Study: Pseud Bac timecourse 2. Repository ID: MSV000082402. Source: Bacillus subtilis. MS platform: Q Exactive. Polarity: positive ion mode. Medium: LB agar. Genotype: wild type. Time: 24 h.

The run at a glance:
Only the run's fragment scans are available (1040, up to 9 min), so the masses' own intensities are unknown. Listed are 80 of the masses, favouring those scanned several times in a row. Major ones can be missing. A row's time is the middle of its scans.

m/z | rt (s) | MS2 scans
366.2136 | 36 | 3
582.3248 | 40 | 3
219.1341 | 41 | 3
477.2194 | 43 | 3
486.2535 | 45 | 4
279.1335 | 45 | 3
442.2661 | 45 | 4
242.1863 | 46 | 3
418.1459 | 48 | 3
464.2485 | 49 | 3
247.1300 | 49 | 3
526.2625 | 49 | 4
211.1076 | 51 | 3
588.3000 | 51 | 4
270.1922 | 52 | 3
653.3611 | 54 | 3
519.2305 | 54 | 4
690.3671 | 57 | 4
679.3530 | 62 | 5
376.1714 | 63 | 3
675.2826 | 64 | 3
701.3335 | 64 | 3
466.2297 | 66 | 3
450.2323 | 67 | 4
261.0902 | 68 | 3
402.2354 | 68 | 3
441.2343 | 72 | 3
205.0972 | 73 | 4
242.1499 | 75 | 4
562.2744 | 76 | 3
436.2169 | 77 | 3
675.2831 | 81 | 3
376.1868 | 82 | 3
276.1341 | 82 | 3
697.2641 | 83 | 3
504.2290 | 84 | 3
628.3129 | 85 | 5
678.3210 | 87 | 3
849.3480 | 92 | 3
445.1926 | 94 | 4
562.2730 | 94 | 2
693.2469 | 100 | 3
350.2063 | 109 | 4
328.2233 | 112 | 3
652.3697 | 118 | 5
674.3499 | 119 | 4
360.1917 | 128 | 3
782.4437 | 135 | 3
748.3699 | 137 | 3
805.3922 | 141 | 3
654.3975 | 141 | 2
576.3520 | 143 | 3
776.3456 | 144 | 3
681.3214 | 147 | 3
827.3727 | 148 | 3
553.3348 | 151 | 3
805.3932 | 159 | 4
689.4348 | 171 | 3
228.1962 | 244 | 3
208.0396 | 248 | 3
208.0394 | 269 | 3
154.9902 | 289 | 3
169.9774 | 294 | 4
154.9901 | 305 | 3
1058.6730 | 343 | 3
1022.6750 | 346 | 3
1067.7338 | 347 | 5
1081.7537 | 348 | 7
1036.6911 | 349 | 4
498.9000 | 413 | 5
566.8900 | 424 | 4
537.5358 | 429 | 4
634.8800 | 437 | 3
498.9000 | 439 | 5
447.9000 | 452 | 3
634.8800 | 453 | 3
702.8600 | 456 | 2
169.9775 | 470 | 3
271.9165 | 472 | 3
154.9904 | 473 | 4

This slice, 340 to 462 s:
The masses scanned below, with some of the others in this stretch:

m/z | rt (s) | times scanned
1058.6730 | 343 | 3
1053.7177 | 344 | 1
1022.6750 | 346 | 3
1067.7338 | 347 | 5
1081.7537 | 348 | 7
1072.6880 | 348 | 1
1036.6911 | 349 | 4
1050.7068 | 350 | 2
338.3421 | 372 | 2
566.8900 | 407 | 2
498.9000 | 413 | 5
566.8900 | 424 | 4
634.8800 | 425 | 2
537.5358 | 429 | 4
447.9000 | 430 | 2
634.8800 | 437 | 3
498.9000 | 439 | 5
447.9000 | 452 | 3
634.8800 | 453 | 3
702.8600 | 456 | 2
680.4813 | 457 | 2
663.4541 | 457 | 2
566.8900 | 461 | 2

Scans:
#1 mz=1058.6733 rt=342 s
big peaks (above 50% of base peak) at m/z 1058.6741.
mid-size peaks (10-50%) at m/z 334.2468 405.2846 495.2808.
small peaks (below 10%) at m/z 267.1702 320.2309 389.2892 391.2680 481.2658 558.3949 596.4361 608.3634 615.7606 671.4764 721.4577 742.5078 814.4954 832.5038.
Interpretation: Level 3: related to the [M+Na]+ ion of Surfactin B, CC(C)CCCCCCCCC1CC(=O)NC(CCC(=O)O)C(=O)NC(CC(C)C)C(=O)NC(CC(C)C)C(=O)NC(C(C)C)C(=O)NC(CC(=O)O)C(=O)NC(CC(C)C)C(=O)NC(CC(C)C)C(=O)O1, with +CH2 (+14.0157 Da). Ion C53H93N7NaO13+, neutral C53H93N7O13. The link is tentative.
Fragment ions: 267.1702 = C14H23N2O3+; 320.2309 = C16H31N3NaO2+; 334.2468 = C17H33N3NaO2+; 1058.6741 = C53H93N7NaO13+ (precursor)

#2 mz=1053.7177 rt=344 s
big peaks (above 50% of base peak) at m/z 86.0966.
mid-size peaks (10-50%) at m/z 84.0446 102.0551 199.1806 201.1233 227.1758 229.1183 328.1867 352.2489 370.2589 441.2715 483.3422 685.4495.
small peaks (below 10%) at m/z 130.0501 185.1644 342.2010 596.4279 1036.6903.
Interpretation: Appears at about the same time as scan 1, and the two masses fit one molecule, C53H93N7O13, as [M+Na]+ there and [M+NH4]+ here. [M+NH4]+ of C53H93N7O13; a weak lead is CCCCCCCCCCCCC1CC(=O)NC(CCC(=O)O)C(=O)NC(CC(C)C)C(=O)NC(CC(C)C)C(=O)NC(C(C)C)C(=O)NC(CC(=O)O)C(=O)NC(CC(C)C)C(=O)NC(CC(C)C)C(=O)O1 or something close to it. (p = 0.52). Likely class: Peptidomimetics.
Fragment ions: 84.0446 = C4H6NO+; 86.0966 = C5H12N+; 102.0551 = C4H8NO2+; 130.0501 = C5H8NO3+; 185.1644 = C10H21N2O+; 199.1806 = C11H23N2O+; 201.1233 = C9H17N2O3+; 227.1758 = C12H23N2O2+; 229.1183 = C10H17N2O4+; 328.1867 = C15H26N3O5+; 1036.6903 = C53H94N7O13+ (NH3 lost)
Possible structures for C53H93N7O13 [M+NH4]+ (probability): CCCCCCCCCCCCC1CC(=O)NC(CCC(=O)O)C(=O)NC(CC(C)C)C(=O)NC(CC(C)C)C(=O)NC(C(C)C)C(=O)NC(CC(=O)O)C(=O)NC(CC(C)C)C(=O)NC(CC(C)C)C(=O)O1, p=6%; Surfactin C, CC(C)CCCCCCCCCC1CC(O)=NC(CCC(=O)O)C(O)=NC(CC(C)C)C(O)=NC(CC(C)C)C(O)=NC(C(C)C)C(O)=NC(CC(=O)O)C(O)=NC(CC(C)C)C(O)=NC(CC(C)C)C(=O)O1, p=6%; not listed, p=88%

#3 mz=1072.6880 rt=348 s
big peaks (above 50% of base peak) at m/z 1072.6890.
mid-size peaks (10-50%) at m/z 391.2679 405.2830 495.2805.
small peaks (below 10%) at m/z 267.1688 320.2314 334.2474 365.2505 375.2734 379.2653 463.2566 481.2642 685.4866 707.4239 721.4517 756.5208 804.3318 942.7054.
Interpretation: [M+Na]+ of C54H95N7O13; probably Surfactin D, CC(C)CCCCCCCCCCC1CC(=O)NC(CCC(=O)O)C(=O)NC(CC(C)C)C(=O)NC(CC(C)C)C(=O)NC(C(C)C)C(=O)NC(CC(=O)O)C(=O)NC(CC(C)C)C(=O)NC(CC(C)C)C(=O)O1 or a near isomer. (p = 0.87). Likely class: Peptidomimetics.
Fragment ions: 267.1688 = C12H24N2NaO3+; 320.2314 = C16H31N3NaO2+; 334.2474 = C17H33N3NaO2+; 365.2505 = C14H33N6O5+; 379.2653 = C15H35N6O5+; 1072.6890 = C54H95N7NaO13+ (precursor)

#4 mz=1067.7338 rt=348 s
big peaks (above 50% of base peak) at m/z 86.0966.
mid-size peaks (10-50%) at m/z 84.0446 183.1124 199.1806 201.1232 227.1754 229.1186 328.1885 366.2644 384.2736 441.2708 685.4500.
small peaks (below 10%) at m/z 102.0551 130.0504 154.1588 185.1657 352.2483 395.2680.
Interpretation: Elutes with scan 3, and the two masses fit one molecule, C54H95N7O13, as [M+Na]+ there and [M+NH4]+ here. [M+NH4]+ of C54H95N7O13: Surfactin D, CC(C)CCCCCCCCCCC1CC(=O)NC(CCC(=O)O)C(=O)NC(CC(C)C)C(=O)NC(CC(C)C)C(=O)NC(C(C)C)C(=O)NC(CC(=O)O)C(=O)NC(CC(C)C)C(=O)NC(CC(C)C)C(=O)O1, or an isomer much like it. (p = 0.95). Likely class: Peptidomimetics.
Fragment ions: 84.0446 = C4H6NO+; 86.0966 = C5H12N+; 102.0551 = C4H8NO2+; 130.0504 = C5H8NO3+; 154.1588 = C10H20N+; 183.1124 = C9H15N2O2+; 185.1657 = C10H21N2O+; 199.1806 = C11H23N2O+; 201.1232 = C9H17N2O3+; 227.1754 = C12H23N2O2+; 229.1186 = C10H17N2O4+; 328.1885 = C16H22N7O+; 384.2736 = C21H38NO5+
Possible structures for C54H95N7O13 [M+NH4]+ (probability): Surfactin D, CC(C)CCCCCCCCCCC1CC(=O)NC(CCC(=O)O)C(=O)NC(CC(C)C)C(=O)NC(CC(C)C)C(=O)NC(C(C)C)C(=O)NC(CC(=O)O)C(=O)NC(CC(C)C)C(=O)NC(CC(C)C)C(=O)O1, p=14%; CCCCCCCCCCCCCC1CC(=O)NC(CCC(=O)O)C(=O)NC(CC(C)C)C(=O)NC(CC(C)C)C(=O)NC(C(C)C)C(=O)NC(CC(=O)O)C(=O)NC(CC(C)C)C(=O)NC(CC(C)C)C(=O)O1 (in silico), p=4%; not listed, p=82%

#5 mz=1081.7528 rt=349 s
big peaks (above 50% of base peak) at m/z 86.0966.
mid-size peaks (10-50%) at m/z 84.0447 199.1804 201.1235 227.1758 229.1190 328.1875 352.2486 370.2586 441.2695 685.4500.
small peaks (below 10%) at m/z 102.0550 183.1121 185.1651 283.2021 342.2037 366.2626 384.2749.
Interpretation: Likely formula C55H97N7O13 ([M+NH4]+, ion C55H101N8O13+). (p = 0.93). Likely class: Peptidomimetics.
Fragment ions: 84.0447 = C4H6NO+; 86.0966 = C5H12N+; 102.0550 = C4H8NO2+; 183.1121 = C9H15N2O2+; 185.1651 = C10H21N2O+; 199.1804 = C11H23N2O+; 201.1235 = C9H17N2O3+; 227.1758 = C12H23N2O2+; 283.2021 = C15H27N2O3+; 370.2586 = C20H36NO5+

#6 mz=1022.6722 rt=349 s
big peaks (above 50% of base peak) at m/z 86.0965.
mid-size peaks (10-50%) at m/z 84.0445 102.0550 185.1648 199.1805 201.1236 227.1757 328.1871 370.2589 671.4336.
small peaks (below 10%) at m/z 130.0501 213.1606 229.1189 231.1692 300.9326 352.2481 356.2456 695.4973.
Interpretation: [M+H]+ of C52H91N7O13. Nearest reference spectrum Surfactin B, CC(C)CCCCCCCCC1CC(=O)NC(CCC(=O)O)C(=O)NC(CC(C)C)C(=O)NC(CC(C)C)C(=O)NC(C(C)C)C(=O)NC(CC(=O)O)C(=O)NC(CC(C)C)C(=O)NC(CC(C)C)C(=O)O1; the fit is partial, so an isomer is as likely. Branching and double-bond position are not determined by this spectrum. (Peptidomimetics).
Fragment ions: 84.0445 = C4H6NO+; 86.0965 = C5H12N+; 102.0550 = C4H8NO2+; 130.0501 = C5H8NO3+; 185.1648 = C10H21N2O+; 199.1805 = C11H23N2O+; 201.1236 = C9H17N2O3+; 213.1606 = C11H21N2O2+; 227.1757 = C12H23N2O2+; 356.2456 = C20H30N5O+

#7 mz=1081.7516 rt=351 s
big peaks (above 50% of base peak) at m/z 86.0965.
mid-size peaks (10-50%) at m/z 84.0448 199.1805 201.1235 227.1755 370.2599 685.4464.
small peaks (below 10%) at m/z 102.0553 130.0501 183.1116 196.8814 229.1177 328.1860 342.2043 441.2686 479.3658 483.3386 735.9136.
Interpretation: Likely formula C55H97N7O13 ([M+NH4]+, ion C55H101N8O13+). (p = 0.91). Likely class: Peptidomimetics.
Fragment ions: 84.0448 = C4H6NO+; 86.0965 = C5H12N+; 102.0553 = C4H8NO2+; 130.0501 = C5H8NO3+; 199.1805 = C11H23N2O+; 201.1235 = C9H17N2O3+; 227.1755 = C12H23N2O2+; 229.1177 = C10H17N2O4+; 328.1860 = C15H26N3O5+; 342.2043 = C17H24N7O+

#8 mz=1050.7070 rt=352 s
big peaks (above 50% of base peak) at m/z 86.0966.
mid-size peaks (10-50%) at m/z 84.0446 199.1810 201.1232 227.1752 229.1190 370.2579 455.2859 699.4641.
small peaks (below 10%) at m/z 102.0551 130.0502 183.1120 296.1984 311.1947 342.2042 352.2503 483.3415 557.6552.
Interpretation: Elutes with scan 3, and together they fit one molecule, C54H95N7O13, as [M+Na]+ there and [M+H]+ here. The ion is then C54H96N7O13+.
Fragment ions: 84.0446 = C4H6NO+; 86.0966 = C5H12N+; 102.0551 = C4H8NO2+; 130.0502 = C5H8NO3+; 199.1810 = C11H23N2O+; 201.1232 = C9H17N2O3+; 227.1752 = C12H23N2O2+; 342.2042 = C17H24N7O+; 352.2503 = C21H30N5+; 370.2579 = C20H36NO5+
Possible structures for C54H95N7O13 [M+H]+ (probability): CC(C)CCCCCCCCCC1CC(=O)NC(CCC(=O)O)C(=O)NC(CC(C)C)C(=O)NC(CC(C)C)C(=O)NC(CC(C)C)C(=O)NC(CC(=O)O)C(=O)NC(CC(C)C)C(=O)NC(CC(C)C)C(=O)O1 (in silico), p=19%; [Ile4,7]Surfactin, CCCCCCCCCCCCC1CC(=O)NC(CCC(=O)O)C(=O)NC(CC(C)C)C(=O)NC(CC(C)C)C(=O)NC(C(C)CC)C(=O)NC(CC(=O)O)C(=O)NC(CC(C)C)C(=O)NC(C(C)CC)C(=O)O1, p=3%; not listed, p=78%

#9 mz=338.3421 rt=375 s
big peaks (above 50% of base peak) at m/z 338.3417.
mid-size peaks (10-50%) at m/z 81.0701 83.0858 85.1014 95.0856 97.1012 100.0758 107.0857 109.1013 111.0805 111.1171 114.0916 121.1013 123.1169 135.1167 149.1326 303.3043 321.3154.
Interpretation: Ion formula C22H44NO+; adduct and structure open. (p = 1.00). Likely class: Fatty Acyls. Possibly formed in the source.
Fragment ions: 81.0701 = C6H9+; 83.0858 = C6H11+; 85.1014 = C6H13+; 95.0856 = C7H11+; 97.1012 = C7H13+; 100.0758 = C5H10NO+; 107.0857 = C8H11+; 109.1013 = C8H13+; 111.0805 = C7H11O+; 111.1171 = C8H15+; 114.0916 = C6H12NO+; 121.1013 = C9H13+; 123.1169 = C9H15+; 135.1167 = C10H15+; 149.1326 = C11H17+; 303.3043 = C22H39+ (H2O + NH3 lost); 321.3154 = C22H41O+ (NH3 lost); 338.3417 = C22H44NO+ (precursor)

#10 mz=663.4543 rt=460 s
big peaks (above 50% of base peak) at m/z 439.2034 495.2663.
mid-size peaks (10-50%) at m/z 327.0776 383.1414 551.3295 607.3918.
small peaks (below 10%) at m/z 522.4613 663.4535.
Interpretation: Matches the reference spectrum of Tris(2,4-di-tert-butylphenyl)phosphate. Formula C42H63O4P, ion [M+H]+, structure CC(C)(C)c1ccc(OP(=O)(Oc2ccc(C(C)(C)C)cc2C(C)(C)C)Oc2ccc(C(C)(C)C)cc2C(C)(C)C)c(C(C)(C)C)c1.
Fragment ions: 383.1414 = C22H24O4P+; 439.2034 = C26H32O4P+; 495.2663 = C30H40O4P+; 551.3295 = C34H48O4P+; 607.3918 = C38H56O4P+ (C4H8 lost); 663.4535 = C42H64O4P+ (precursor)

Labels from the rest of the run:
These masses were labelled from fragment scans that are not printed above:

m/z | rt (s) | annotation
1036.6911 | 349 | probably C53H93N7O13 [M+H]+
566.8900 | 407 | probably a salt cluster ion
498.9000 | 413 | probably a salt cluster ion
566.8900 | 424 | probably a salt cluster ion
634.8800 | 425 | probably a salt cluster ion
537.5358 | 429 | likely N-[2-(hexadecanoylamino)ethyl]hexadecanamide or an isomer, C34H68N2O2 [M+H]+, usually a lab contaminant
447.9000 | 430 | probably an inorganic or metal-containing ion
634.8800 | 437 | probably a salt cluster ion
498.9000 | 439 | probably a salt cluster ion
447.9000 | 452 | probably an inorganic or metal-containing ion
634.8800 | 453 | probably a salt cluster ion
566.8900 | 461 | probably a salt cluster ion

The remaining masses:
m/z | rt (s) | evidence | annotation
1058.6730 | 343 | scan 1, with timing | probably [M+Na]+ of the molecule that gives 1053.7177 (C53H93N7O13)
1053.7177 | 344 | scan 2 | tentatively CCCCCCCCCCCCC1CC(=O)NC(CCC(=O)O)C(=O)NC(CC(C)C)C(=O)NC(CC(C)C)C(=O)NC(C(C)C)C(=O)NC(CC(=O)O)C(=O)NC(CC(C)C)C(=O)NC(CC(C)C)C(=O)O1 or an isomer, C53H93N7O13 [M+NH4]+
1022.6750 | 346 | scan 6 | tentatively Surfactin B or an isomer, C52H91N7O13 [M+H]+
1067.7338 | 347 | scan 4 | Surfactin D or an isomer, C54H95N7O13 [M+NH4]+
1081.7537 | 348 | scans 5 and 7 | probably C55H97N7O13 [M+NH4]+
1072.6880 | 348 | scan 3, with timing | probably [M+Na]+ of the molecule that gives 1067.7338 (Surfactin D or an isomer)
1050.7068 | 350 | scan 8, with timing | probably [M+H]+ of the molecule that gives 1067.7338 (Surfactin D or an isomer)
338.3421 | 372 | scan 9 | C22H44NO+
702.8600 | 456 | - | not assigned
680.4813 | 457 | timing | probably [M+NH4]+ of the molecule that gives 663.4541 (putatively Tris(2,4-di-tert-butylphenyl)phosphate), usually a lab contaminant
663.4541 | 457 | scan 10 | putatively Tris(2,4-di-tert-butylphenyl)phosphate, C42H63O4P [M+H]+, usually a lab contaminant

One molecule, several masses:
- At 344 s, 2 masses probably come from one molecule, tentatively CCCCCCCCCCCCC1CC(=O)NC(CCC(=O)O)C(=O)NC(CC(C)C)C(=O)NC(CC(C)C)C(=O)NC(C(C)C)C(=O)NC(CC(=O)O)C(=O)NC(CC(C)C)C(=O)NC(CC(C)C)C(=O)O1 or an isomer (C53H93N7O13): 1053.7177 [M+NH4]+ and 1058.6730 [M+Na]+.
- At 347 s, 3 masses probably come from one molecule, Surfactin D or an isomer (C54H95N7O13): 1067.7338 [M+NH4]+, 1050.7068 [M+H]+ and 1072.6880 [M+Na]+.
- At 457 s, 2 masses probably come from one molecule, putatively Tris(2,4-di-tert-butylphenyl)phosphate (C42H63O4P), usually a lab contaminant: 663.4541 [M+H]+ and 680.4813 [M+NH4]+.